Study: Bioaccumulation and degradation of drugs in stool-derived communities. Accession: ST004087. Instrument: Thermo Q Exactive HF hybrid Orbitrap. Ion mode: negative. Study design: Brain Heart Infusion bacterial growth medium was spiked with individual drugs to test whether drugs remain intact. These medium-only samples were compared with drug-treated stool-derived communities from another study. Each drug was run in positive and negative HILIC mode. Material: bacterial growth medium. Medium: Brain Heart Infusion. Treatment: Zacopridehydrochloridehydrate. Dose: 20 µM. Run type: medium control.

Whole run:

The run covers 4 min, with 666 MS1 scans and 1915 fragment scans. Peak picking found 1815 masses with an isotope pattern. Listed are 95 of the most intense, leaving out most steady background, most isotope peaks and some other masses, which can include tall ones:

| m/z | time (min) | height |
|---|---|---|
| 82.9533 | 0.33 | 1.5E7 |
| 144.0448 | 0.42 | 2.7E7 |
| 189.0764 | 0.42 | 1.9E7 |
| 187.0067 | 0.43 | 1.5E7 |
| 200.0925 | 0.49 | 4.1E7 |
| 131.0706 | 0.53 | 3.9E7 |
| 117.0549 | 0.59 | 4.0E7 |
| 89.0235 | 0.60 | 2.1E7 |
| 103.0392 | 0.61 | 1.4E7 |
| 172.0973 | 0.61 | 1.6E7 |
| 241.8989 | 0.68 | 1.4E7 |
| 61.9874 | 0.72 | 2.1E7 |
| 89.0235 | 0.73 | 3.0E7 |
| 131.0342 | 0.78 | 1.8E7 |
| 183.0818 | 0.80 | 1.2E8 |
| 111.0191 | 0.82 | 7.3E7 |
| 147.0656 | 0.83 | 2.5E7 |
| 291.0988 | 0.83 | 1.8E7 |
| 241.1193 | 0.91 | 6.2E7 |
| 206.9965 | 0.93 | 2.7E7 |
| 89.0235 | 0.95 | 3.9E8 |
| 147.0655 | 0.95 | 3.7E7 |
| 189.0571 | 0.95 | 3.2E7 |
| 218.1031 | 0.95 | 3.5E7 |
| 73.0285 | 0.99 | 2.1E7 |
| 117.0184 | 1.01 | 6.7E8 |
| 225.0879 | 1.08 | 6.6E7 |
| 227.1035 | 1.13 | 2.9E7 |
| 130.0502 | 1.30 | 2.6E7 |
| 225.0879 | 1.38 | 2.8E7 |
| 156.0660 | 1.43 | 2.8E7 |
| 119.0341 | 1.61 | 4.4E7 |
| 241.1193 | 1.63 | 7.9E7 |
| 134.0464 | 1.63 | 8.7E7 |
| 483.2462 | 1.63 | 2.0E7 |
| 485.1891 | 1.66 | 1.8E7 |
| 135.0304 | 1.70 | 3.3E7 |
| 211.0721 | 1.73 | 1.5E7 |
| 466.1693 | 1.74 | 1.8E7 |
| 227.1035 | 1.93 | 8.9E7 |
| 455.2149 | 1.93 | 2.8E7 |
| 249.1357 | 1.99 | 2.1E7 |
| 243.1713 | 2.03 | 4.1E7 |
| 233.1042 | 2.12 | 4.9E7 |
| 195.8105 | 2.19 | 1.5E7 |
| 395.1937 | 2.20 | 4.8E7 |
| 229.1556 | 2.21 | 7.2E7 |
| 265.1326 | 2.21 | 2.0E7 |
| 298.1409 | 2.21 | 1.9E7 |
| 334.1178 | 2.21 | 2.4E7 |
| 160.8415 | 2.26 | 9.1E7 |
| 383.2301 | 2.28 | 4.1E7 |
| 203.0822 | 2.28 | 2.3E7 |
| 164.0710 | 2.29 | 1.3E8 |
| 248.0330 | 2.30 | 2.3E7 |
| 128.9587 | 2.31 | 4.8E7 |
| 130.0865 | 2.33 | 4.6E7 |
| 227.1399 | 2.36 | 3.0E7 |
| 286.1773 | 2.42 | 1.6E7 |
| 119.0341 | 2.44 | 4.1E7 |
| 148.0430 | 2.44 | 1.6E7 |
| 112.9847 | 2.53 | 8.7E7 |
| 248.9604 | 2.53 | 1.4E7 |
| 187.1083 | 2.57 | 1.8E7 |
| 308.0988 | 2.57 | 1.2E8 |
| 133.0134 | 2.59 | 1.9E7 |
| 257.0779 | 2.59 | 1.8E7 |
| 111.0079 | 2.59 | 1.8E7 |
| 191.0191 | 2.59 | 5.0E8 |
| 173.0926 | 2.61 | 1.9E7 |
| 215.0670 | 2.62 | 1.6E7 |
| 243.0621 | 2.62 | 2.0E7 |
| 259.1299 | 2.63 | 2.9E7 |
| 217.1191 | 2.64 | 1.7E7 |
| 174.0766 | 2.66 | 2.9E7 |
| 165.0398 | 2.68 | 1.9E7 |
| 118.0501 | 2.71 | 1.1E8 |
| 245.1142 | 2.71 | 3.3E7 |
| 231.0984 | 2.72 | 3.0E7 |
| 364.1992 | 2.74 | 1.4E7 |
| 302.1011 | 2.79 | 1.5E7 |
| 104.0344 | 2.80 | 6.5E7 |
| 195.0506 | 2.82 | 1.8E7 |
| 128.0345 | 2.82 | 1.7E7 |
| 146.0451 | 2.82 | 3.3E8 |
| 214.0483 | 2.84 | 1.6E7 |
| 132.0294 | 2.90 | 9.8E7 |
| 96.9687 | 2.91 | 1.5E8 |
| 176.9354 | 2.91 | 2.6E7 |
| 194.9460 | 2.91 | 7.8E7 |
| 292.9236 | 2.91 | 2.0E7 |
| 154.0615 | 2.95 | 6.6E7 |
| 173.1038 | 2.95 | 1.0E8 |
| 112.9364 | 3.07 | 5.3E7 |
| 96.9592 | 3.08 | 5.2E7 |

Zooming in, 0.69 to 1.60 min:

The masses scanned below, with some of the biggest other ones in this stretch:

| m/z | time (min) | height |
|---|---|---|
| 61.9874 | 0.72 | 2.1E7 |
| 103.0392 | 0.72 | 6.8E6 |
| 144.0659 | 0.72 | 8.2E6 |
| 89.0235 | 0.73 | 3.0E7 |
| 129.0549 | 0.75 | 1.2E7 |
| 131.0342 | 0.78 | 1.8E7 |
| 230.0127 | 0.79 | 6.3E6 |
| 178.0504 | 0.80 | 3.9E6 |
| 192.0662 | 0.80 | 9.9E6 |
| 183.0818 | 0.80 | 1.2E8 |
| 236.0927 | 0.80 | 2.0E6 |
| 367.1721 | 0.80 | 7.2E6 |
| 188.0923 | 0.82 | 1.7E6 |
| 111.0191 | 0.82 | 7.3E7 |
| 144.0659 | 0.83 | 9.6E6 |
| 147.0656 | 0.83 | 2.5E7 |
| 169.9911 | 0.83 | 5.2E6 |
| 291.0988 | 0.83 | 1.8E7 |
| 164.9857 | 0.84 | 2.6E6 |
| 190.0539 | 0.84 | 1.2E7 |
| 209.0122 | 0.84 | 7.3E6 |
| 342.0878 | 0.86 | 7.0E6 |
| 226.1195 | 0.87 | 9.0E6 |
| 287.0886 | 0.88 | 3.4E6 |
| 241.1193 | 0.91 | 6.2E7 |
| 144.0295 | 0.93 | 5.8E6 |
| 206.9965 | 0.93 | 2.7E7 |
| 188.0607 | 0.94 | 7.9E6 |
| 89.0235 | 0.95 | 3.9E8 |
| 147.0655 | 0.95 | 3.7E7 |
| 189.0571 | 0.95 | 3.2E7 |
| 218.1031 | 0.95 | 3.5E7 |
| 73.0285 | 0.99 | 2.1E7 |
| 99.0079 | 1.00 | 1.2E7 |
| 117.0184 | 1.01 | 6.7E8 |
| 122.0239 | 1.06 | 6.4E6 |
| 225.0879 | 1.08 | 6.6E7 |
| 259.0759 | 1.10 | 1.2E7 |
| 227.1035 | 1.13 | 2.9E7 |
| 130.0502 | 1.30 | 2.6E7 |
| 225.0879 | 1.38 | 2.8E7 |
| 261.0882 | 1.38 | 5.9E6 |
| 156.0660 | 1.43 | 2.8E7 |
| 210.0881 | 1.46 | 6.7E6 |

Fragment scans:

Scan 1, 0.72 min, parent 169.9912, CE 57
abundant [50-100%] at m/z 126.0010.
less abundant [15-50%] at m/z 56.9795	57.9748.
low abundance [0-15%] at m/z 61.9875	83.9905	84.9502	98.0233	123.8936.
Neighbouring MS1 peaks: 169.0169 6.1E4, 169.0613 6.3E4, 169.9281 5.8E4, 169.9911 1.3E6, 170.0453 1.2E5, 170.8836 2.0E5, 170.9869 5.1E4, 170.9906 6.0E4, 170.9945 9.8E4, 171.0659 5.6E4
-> Ion C6H4NO3S-, likely [M-H]- of C6H5NO3S; structure open. Estimated probability 0.99.
Assigned peaks: 56.9795: C2HS- (C4H3NO3 lost) | 57.9748: CNS- (C5H4O3 lost) | 126.0010: C5H4NOS- (CO2 lost)
Structure candidates for C6H5NO3S [M-H]-, most likely first: 2-acetyl-1,3-thiazole-4-carboxylic acid, CC(=O)c1nc(C(=O)O)cs1, p=23% | 5-acetyl-1,3-thiazole-2-carboxylic acid, CC(=O)c1cnc(C(=O)O)s1, p=4% | 2-acetyl-1,3-thiazole-5-carboxylic acid, CC(=O)c1ncc(C(=O)O)s1, p=3% | something else, p=70%

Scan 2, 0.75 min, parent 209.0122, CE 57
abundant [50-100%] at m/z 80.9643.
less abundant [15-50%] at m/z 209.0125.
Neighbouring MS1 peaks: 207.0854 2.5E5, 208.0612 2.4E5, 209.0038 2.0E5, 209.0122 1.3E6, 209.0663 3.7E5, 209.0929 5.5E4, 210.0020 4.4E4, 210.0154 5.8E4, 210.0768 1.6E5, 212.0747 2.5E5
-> Ion C6H9O6S-, likely [M-H]- of C6H10O6S; structure open. Estimated probability 0.99.
Assigned peaks: 80.9643: HO3S- (C6H8O3 lost) | 209.0125: C6H9O6S- precursor
Structure candidates for C6H10O6S [M-H]-, most likely first: CCOC(=O)C(=O)CCS(=O)(=O)O (in silico), p=11% | something else, p=89%

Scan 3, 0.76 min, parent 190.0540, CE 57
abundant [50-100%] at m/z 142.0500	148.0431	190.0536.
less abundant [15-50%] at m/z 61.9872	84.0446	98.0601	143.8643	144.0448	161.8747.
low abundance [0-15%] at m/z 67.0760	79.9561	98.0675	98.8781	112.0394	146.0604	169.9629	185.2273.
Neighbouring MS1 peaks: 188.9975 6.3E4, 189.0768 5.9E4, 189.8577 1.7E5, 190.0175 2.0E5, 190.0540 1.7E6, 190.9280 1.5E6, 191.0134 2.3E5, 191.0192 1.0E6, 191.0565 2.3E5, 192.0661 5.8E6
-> Ion formula C7H12NO3S-; adduct and structure open. Estimated probability 1.00.
Assigned peaks: 84.0446: C4H6NO- (C3H6O2S lost) | 98.0601: C5H8NO- (C2H4O2S lost) | 112.0394: C5H6NO2- (C2H6OS lost) | 142.0500: C6H8NO3- (CH4S lost) | 148.0431: C5H10NO2S- (C2H2O lost) | 190.0536: C7H12NO3S- precursor

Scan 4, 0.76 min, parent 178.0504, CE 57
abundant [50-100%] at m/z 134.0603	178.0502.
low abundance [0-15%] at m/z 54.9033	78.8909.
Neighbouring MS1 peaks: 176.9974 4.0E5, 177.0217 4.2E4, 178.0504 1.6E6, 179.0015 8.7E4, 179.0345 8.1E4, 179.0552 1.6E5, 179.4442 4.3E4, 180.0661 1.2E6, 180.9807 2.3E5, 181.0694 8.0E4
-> Ion C9H8NO3-, likely [M-H]- of C9H9NO3; structure open. Estimated probability 0.97.
Assigned peaks: 134.0603: C8H8NO- (CO2 lost) | 178.0502: C9H8NO3- precursor
Structure candidates for C9H9NO3 [M-H]-, most likely first: 4-Acetamidobenzoic acid, CC(=O)Nc1ccc(C(=O)O)cc1, p=36% | Hippuric acid, O=C(O)CNC(=O)c1ccccc1, p=5% | something else, p=59%

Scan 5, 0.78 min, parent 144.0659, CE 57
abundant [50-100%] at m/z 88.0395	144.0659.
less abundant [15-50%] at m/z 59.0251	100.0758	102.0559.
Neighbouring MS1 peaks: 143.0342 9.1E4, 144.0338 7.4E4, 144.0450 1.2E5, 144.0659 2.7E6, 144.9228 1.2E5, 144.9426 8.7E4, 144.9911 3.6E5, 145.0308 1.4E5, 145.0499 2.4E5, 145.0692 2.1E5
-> Ion C6H10NO3-, likely [M-H]- of C6H11NO3; structure open. Estimated probability 0.98.
Assigned peaks: 88.0395: C3H6NO2- (C3H4O lost) | 100.0758: C5H10NO- (CO2 lost) | 102.0559: C4H8NO2- (C2H2O lost) | 144.0659: C6H10NO3- precursor
Structure candidates for C6H11NO3 [M-H]-, most likely first: N-Propionylalanine, CCC(=O)NC(C)C(=O)O, p=43% | 4-acetamidobutanoate, CC(=O)NCCCC(=O)O, p=3% | something else, p=54%

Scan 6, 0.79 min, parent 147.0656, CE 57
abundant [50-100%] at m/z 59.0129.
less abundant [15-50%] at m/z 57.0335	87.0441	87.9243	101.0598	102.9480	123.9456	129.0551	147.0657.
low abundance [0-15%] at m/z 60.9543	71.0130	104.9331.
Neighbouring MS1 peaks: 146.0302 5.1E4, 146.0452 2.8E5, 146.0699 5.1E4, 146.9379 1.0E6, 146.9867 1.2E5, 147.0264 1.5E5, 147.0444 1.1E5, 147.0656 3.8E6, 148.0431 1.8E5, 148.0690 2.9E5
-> Ion formula C6H11O4-; adduct and structure open. Estimated probability 0.99.
Assigned peaks: 57.0335: C3H5O- (C3H6O3 lost) | 59.0129: C2H3O2- (C4H8O2 lost) | 71.0130: C3H3O2- (C3H8O2 lost) | 87.0441: C4H7O2- (C2H4O2 lost) | 101.0598: C5H9O2- (CH2O2 lost) | 129.0551: C6H9O3- (H2O lost) | 147.0657: C6H11O4- precursor

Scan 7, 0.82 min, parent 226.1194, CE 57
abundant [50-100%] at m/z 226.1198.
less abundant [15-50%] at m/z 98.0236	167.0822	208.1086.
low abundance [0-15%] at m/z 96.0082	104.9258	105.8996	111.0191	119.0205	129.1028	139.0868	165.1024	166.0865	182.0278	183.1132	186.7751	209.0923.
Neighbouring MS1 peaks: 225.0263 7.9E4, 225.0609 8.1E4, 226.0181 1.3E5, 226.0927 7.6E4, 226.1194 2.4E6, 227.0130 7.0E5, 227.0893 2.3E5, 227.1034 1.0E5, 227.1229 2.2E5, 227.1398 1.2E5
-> Ion C10H16N3O3-, likely [M-H]- of C10H17N3O3; structure open. Estimated probability 0.96.
Assigned peaks: 96.0082: C4H2NO2- (C6H14N2O lost) | 98.0236: C4H4NO2- (C6H12N2O lost) | 111.0191: C4H3N2O2- (C6H13NO lost) | 129.1028: C6H13N2O- (C4H3NO2 lost) | 139.0868: C7H11N2O- (C3H5NO2 lost) | 165.1024: C9H13N2O- (CH3NO2 lost) | 166.0865: C9H12NO2- (CH4N2O lost) | 167.0822: C8H11N2O2- (C2H5NO lost) | 183.1132: C9H15N2O2- (HNCO lost) | 208.1086: C10H14N3O2- (H2O lost) | 209.0923: C10H13N2O3- (NH3 lost) | 226.1198: C10H16N3O3- precursor
Structure candidates for C10H17N3O3 [M-H]-, most likely first: CC(C)CC1NC(=O)C(CC(N)=O)NC1=O, p=44% | Cordycedipeptide A, CCC(C)C1NC(=O)C(CC(N)=O)NC1=O, p=21% | something else, p=35%

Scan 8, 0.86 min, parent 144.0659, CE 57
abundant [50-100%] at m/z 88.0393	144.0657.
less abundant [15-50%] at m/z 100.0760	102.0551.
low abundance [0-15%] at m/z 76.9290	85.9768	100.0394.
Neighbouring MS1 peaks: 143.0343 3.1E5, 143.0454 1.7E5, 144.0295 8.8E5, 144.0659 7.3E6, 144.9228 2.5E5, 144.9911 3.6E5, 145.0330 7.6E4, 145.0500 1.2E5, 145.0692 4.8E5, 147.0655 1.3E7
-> Ion C6H10NO3-, likely [M-H]- of C6H11NO3; structure open. Estimated probability 0.96.
Assigned peaks: 88.0393: C3H6NO2- (C3H4O lost) | 100.0394: C4H6NO2- (C2H4O lost) | 100.0760: C5H10NO- (CO2 lost) | 102.0551: C4H8NO2- (C2H2O lost) | 144.0657: C6H10NO3- precursor
Structure candidates for C6H11NO3 [M-H]-, most likely first: N-Propionylalanine, CCC(=O)NC(C)C(=O)O, p=43% | 4-acetamidobutanoate, CC(=O)NCCCC(=O)O, p=3% | something else, p=54%

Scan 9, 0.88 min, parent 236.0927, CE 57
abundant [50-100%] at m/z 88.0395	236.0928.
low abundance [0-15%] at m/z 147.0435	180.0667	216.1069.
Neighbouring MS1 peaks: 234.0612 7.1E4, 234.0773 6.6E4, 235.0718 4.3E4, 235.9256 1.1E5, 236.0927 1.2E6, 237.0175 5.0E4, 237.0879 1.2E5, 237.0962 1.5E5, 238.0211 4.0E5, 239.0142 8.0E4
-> Ion C12H14NO4-, likely [M-H]- of C12H15NO4; structure open. Estimated probability 0.99.
Assigned peaks: 88.0395: C3H6NO2- (C9H8O2 lost) | 147.0435: C9H7O2- (C3H7NO2 lost) | 180.0667: C9H10NO3- (C3H4O lost) | 236.0928: C12H14NO4- precursor

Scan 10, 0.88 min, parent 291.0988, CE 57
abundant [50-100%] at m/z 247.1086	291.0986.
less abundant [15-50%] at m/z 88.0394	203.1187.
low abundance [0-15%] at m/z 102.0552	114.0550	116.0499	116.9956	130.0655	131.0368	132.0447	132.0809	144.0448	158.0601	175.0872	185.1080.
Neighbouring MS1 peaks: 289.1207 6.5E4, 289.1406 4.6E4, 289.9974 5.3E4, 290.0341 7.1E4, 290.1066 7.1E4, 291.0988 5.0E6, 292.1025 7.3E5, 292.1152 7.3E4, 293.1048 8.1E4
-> Ion formula probably C14H15N2O5-. Estimated probability 0.56.
Assigned peaks: 88.0394: C3H6NO2- | 102.0552: C4H8NO2- (C10H7NO3 lost) | 114.0550: C5H8NO2- (C9H7NO3 lost) | 116.0499: C8H6N- (C6H9NO5 lost) | 130.0655: C9H8N- (C5H7NO5 lost) | 132.0447: C8H6NO- (C6H9NO4 lost) | 132.0809: C9H10N- (C5H5NO5 lost) | 175.0872: C10H11N2O- (C4H4O4 lost) | 185.1080: C12H13N2- (C2H2O5 lost) | 203.1187: C12H15N2O- (C2O4 lost) | 247.1086: C13H15N2O3- (CO2 lost) | 291.0986: C14H15N2O5- precursor

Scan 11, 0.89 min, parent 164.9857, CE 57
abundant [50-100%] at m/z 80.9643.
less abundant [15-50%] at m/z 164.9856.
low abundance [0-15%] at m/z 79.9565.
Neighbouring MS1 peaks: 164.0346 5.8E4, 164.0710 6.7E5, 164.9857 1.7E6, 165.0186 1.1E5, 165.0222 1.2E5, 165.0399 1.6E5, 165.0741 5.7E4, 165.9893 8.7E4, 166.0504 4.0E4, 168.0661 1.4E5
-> Ion C4H5O5S-, likely [M-H]- of C4H6O5S; structure open. Estimated probability 0.99.
Assigned peaks: 80.9643: HO3S- (C4H4O2 lost) | 164.9856: C4H5O5S- precursor
Structure candidates for C4H6O5S [M-H]-, most likely first: 5-oxooxolane-3-sulfonic acid, O=C1CC(S(=O)(=O)O)CO1, p=20% | 5-oxooxolane-2-sulfonic acid, O=C1CCC(S(=O)(=O)O)O1, p=10% | 2-oxooxolane-3-sulfonic acid, O=C1OCCC1S(=O)(=O)O, p=4% | something else, p=66%

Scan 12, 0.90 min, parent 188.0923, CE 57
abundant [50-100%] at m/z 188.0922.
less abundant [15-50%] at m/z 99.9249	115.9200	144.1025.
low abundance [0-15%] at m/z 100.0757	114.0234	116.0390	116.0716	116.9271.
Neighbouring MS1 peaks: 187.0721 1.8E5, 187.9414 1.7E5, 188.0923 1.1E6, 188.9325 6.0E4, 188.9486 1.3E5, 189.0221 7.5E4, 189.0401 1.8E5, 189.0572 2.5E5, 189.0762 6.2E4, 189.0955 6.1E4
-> Ion C8H14NO4-, likely [M-H]- of C8H15NO4; structure open.

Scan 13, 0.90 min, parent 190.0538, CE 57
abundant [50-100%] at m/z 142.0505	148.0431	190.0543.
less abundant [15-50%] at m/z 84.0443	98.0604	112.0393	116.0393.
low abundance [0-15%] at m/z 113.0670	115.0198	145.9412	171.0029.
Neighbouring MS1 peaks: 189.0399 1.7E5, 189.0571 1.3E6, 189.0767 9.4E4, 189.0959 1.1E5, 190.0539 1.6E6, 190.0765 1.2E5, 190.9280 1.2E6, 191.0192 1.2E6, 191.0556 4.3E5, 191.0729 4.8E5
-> C7H13NO3S, seen as [M-H]-. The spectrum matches N-acetyl-dl-methionine, CSCCC(N=C(C)O)C(=O)O (MSI level 2). Regioisomers cannot be ruled out by MS2.
Assigned peaks: 84.0443: C4H6NO- (C3H6O2S lost) | 98.0604: C5H8NO- (C2H4O2S lost) | 112.0393: C5H6NO2- (C2H6OS lost) | 142.0505: C6H8NO3- (CH4S lost) | 148.0431: C5H10NO2S- (C2H2O lost) | 190.0543: C7H12NO3S- precursor

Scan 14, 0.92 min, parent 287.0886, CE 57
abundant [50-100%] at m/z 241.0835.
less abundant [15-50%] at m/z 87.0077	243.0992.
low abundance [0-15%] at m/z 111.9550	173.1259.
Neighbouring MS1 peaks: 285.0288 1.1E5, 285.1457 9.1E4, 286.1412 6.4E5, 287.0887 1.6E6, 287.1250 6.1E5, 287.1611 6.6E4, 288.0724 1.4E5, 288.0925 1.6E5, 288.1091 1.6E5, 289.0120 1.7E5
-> Ion formula probably C9H20O8P-. Estimated probability 0.54.
Assigned peaks: 87.0077: C3H3O3- | 241.0835: C8H18O6P- (CH2O2 lost) | 243.0992: C8H20O6P- (CO2 lost)

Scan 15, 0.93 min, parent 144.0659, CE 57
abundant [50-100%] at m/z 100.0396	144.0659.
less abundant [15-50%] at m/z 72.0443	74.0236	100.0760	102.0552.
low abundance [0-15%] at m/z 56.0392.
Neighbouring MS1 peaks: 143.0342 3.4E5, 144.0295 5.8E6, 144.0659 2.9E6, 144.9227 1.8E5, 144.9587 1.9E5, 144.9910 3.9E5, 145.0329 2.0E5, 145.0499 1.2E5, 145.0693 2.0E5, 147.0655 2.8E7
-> Ion C6H10NO3-, likely [M-H]- of C6H11NO3; structure open. Estimated probability 0.98. Likely class: Carboxylic acids and derivatives.
Assigned peaks: 72.0443: C3H6NO- (C3H4O2 lost) | 74.0236: C2H4NO2- (C4H6O lost) | 100.0396: C4H6NO2- (C2H4O lost) | 100.0760: C5H10NO- (CO2 lost) | 102.0552: C4H8NO2- (C2H2O lost) | 144.0659: C6H10NO3- precursor

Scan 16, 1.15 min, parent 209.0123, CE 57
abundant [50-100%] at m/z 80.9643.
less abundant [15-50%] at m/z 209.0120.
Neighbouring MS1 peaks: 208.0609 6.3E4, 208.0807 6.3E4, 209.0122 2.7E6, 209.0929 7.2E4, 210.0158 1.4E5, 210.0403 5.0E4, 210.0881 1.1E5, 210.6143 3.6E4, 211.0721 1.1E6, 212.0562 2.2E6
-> Ion C6H9O6S-, likely [M-H]- of C6H10O6S; structure open. Estimated probability 1.00.
Assigned peaks: 80.9643: HO3S- (C6H8O3 lost) | 209.0120: C6H9O6S- precursor

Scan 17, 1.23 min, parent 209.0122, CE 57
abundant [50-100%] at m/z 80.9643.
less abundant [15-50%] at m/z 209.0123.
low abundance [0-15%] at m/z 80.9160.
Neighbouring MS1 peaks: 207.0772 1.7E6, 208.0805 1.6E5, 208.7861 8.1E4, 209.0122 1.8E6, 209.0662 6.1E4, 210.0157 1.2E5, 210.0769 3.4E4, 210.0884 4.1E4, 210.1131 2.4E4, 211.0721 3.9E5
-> Ion C6H9O6S-, likely [M-H]- of C6H10O6S; structure open. Estimated probability 0.98.
Assigned peaks: 80.9643: HO3S- (C6H8O3 lost) | 209.0123: C6H9O6S- precursor
Structure candidates for C6H10O6S [M-H]-, most likely first: CCOC(=O)C(=O)CCS(=O)(=O)O (in silico), p=8% | 1-methoxy-1,4-dioxopentane-3-sulfonic acid, COC(=O)CC(C(C)=O)S(=O)(=O)O, p=3% | something else, p=89%

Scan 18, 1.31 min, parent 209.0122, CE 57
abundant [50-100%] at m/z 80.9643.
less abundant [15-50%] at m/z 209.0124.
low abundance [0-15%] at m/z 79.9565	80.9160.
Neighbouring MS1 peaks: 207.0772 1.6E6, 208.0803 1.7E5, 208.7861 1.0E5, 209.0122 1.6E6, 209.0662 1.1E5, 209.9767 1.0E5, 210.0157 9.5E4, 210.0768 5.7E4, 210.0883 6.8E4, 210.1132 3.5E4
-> Ion C6H9O6S-, likely [M-H]- of C6H10O6S; structure open. Estimated probability 0.98.
Assigned peaks: 80.9643: HO3S- (C6H8O3 lost) | 209.0124: C6H9O6S- precursor
Structure candidates for C6H10O6S [M-H]-, most likely first: CCOC(=O)C(=O)CCS(=O)(=O)O (in silico), p=8% | 1-methoxy-1,4-dioxopentane-3-sulfonic acid, COC(=O)CC(C(C)=O)S(=O)(=O)O, p=3% | something else, p=89%

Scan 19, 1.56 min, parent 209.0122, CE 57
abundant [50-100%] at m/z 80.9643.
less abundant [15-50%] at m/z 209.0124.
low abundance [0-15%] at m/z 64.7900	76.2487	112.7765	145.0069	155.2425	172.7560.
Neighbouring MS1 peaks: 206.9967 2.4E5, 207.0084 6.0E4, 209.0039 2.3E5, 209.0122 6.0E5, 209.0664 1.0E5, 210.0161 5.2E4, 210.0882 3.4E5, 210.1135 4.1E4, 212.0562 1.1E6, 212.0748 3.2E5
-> Ion C6H9O6S-, likely [M-H]- of C6H10O6S; structure open. Estimated probability 1.00.
Assigned peaks: 80.9643: HO3S- (C6H8O3 lost) | 209.0124: C6H9O6S- precursor

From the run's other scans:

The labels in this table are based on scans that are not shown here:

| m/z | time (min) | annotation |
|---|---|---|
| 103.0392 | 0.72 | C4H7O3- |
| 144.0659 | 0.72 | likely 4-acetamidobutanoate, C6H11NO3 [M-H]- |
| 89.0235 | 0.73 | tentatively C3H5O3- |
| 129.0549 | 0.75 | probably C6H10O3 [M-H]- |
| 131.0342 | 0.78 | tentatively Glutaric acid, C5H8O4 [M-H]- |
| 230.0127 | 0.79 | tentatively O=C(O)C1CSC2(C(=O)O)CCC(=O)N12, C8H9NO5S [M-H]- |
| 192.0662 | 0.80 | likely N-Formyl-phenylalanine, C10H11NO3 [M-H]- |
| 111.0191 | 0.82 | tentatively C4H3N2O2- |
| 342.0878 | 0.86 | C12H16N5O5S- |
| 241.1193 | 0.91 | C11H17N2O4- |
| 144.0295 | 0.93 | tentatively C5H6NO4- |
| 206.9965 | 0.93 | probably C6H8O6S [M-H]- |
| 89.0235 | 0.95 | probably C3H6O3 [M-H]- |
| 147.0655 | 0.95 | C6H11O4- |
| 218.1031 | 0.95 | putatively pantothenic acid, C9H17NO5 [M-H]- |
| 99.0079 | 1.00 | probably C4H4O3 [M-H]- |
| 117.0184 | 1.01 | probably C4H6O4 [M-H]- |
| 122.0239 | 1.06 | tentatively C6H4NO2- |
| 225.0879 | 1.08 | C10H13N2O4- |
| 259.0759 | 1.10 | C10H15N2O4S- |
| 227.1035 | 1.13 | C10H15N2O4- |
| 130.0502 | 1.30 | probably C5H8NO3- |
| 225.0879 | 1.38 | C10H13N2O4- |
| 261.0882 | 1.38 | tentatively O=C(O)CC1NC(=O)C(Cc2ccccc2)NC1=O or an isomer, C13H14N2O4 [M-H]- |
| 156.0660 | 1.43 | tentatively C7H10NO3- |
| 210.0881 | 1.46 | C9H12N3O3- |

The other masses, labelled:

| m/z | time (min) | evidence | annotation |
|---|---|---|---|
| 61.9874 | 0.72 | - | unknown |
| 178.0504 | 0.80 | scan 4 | probably C9H9NO3 [M-H]- |
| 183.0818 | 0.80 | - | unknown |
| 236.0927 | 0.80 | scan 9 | probably C12H15NO4 [M-H]- |
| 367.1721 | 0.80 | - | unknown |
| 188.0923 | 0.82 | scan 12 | probably C8H15NO4 [M-H]- |
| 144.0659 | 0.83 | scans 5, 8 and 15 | probably C6H11NO3 [M-H]- |
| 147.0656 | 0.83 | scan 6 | C6H11O4- |
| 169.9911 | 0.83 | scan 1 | probably C6H5NO3S [M-H]- |
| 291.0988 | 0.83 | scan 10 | tentatively C14H15N2O5- |
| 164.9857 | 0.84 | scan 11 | probably C4H6O5S [M-H]- |
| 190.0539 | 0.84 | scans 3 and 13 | putatively N-acetyl-dl-methionine, C7H13NO3S [M-H]- |
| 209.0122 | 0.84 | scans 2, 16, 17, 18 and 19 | probably C6H10O6S [M-H]- |
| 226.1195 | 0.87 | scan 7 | probably C10H17N3O3 [M-H]- |
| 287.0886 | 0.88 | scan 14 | tentatively C9H20O8P- |
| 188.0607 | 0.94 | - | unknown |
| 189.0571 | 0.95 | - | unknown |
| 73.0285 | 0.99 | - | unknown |